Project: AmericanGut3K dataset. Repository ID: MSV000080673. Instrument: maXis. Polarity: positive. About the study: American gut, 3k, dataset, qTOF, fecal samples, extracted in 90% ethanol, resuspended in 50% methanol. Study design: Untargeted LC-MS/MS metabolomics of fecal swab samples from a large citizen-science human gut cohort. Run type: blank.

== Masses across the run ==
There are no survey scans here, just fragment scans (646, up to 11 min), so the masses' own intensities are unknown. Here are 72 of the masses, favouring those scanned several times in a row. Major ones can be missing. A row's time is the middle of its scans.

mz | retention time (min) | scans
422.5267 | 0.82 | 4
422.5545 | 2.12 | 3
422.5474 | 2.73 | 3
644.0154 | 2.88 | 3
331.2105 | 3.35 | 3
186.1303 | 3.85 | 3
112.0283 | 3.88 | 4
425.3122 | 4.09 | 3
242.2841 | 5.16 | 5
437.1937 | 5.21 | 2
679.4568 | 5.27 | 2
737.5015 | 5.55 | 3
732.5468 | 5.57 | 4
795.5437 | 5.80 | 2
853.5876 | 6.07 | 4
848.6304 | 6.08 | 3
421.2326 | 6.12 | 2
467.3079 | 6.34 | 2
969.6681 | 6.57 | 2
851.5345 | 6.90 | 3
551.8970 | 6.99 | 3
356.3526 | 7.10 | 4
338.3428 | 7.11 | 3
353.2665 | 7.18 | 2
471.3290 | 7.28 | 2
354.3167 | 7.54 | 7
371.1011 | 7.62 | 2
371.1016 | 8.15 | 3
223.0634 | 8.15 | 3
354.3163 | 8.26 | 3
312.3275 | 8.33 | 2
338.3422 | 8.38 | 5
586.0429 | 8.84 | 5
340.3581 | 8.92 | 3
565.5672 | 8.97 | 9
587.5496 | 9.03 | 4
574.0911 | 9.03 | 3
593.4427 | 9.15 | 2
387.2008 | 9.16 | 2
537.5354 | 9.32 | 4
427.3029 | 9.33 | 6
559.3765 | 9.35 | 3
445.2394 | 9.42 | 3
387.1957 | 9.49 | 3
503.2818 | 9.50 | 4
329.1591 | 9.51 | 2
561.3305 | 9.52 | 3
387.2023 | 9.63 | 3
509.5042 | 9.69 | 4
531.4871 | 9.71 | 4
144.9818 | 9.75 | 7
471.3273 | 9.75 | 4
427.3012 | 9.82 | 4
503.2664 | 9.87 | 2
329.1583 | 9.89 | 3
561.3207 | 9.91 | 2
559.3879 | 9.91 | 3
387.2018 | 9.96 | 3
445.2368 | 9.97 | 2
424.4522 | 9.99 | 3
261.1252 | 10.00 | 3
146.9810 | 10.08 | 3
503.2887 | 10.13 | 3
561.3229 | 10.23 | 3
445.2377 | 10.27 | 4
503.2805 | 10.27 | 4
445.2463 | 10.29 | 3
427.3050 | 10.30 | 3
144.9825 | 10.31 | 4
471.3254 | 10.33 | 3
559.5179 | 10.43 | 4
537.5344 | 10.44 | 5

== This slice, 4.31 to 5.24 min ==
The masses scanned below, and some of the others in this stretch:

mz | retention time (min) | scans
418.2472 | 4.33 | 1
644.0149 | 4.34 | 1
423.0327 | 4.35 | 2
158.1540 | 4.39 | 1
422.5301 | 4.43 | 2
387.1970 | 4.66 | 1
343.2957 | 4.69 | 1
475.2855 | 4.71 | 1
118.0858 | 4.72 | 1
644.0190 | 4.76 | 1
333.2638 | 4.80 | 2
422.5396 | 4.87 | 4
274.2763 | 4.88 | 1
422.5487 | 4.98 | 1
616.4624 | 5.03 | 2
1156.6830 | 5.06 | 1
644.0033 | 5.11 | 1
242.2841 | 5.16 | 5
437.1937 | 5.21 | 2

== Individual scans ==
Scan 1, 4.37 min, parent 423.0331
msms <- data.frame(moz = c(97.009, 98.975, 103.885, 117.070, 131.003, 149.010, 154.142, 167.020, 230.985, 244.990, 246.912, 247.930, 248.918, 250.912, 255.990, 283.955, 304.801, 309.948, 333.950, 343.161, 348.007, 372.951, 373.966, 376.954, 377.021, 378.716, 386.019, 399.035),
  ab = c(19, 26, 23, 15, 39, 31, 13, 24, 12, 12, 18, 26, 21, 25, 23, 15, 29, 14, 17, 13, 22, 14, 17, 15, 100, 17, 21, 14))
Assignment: Fragments with one fitting formula: 117.070 C9H9+.

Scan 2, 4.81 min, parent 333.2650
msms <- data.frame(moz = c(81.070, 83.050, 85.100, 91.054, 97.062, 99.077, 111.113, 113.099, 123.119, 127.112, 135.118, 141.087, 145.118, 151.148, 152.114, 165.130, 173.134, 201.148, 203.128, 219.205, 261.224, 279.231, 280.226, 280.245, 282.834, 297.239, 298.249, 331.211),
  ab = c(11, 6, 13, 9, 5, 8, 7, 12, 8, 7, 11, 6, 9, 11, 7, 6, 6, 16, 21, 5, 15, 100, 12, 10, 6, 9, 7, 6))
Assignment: Likely formula C18H36O5 ([M+H]+, ion C18H37O5+). This scan alone may not settle the call.
Peak assignments:
- m/z 279.231 C18H31O2+ (loss of 3 H2O)
- m/z 203.128 C10H19O4+ (loss of C8H18O)
- m/z 201.148 C11H21O3+ (loss of C7H16O2)
- m/z 151.148 C11H19+
- m/z 127.112 C8H15O+
- m/z 91.054 C7H7+
- m/z 85.100 C6H13+
- m/z 83.050 C5H7O+
- m/z 81.070 C6H9+
Candidates for C18H36O5 [M+H]+, with the chance of each:
- Isophloionolic acid, O=C(O)CCCCCCCC(O)C(O)CCCCCCCCO: 13%
- 9,10,13-trihydroxystearic acid, CCCCCC(O)CCC(O)C(O)CCCCCCCC(=O)O: 5%
- 9,10,12-trihydroxyoctadecanoic acid, CCCCCCC(O)CC(O)C(O)CCCCCCCC(=O)O: 4%
- other: 78%

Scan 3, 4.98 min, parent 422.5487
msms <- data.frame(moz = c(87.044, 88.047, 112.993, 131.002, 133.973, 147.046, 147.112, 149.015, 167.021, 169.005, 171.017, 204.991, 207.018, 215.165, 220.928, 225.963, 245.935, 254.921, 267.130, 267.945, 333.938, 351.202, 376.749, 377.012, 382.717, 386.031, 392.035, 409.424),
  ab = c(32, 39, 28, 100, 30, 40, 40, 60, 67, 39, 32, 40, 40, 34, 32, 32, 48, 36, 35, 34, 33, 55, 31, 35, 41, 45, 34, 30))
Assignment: Fragments with one fitting formula: 147.112 C6H15N2O2+, 87.044 C4H7O2+.

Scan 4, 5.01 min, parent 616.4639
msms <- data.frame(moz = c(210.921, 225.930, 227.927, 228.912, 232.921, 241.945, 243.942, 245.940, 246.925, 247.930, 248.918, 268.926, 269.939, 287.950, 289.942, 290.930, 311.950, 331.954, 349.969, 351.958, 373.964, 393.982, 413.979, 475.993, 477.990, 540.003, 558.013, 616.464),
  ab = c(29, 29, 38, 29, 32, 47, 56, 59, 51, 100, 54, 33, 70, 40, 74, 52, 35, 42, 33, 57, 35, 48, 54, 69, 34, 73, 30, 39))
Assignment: Ion formula probably C30H66NO11+. This scan alone may not settle the call. Some main peaks are unassigned, so the spectrum may be mixed.

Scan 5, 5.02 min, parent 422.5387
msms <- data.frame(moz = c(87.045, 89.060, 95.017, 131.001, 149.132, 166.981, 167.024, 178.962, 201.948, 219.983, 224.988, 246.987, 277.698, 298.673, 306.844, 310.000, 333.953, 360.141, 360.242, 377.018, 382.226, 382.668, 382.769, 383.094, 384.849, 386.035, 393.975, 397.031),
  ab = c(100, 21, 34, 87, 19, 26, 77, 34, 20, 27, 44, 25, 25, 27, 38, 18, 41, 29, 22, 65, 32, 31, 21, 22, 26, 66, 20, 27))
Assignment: Fragments with one fitting formula: 149.132 C11H17+, 89.060 C4H9O2+. Commonly read as 89.060 (polyethylene glycol unit), though other structures fit.

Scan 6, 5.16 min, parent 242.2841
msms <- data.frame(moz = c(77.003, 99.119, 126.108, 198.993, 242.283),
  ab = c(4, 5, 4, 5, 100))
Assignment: Ion formula C16H36N+; adduct and structure open.

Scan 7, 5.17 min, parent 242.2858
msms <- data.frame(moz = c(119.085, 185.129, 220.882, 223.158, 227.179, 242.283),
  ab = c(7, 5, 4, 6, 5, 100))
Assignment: Ion formula probably C16H36N+. This scan alone may not settle the call.

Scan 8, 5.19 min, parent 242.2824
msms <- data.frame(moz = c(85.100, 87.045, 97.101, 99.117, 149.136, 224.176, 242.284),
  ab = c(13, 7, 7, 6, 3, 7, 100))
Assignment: Ion formula C16H36N+; adduct and structure open. This scan alone may not settle the call.
Peak assignments:
- m/z 242.284 precursor
- m/z 99.117 C7H15+ (loss of C9H21N)
- m/z 97.101 C7H13+
- m/z 85.100 C6H13+ (loss of C10H23N)

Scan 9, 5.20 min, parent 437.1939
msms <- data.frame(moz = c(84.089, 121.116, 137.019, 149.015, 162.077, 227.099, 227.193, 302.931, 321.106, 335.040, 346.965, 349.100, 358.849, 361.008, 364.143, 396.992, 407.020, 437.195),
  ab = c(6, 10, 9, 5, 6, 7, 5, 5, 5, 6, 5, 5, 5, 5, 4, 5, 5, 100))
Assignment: Ion formula probably C24H30NaO6+. This scan alone may not settle the call.

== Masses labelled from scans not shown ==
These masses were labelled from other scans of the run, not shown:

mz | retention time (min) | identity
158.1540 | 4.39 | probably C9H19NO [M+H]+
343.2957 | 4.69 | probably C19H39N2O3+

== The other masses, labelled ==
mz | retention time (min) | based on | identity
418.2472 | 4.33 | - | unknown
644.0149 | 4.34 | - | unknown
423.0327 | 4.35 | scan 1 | unknown
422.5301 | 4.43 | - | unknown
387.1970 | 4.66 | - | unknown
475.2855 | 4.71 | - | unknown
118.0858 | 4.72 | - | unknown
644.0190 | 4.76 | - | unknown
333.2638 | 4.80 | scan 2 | probably C18H36O5 [M+H]+
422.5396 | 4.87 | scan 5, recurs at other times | unknown (perhaps background, or a peak's tail)
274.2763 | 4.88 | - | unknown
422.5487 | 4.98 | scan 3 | unknown
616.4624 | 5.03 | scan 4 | tentatively C30H66NO11+ (the spectrum may be mixed)
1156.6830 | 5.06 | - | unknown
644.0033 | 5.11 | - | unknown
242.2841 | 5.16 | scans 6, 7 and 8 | probably C16H36N+
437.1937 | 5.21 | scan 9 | tentatively C24H30NaO6+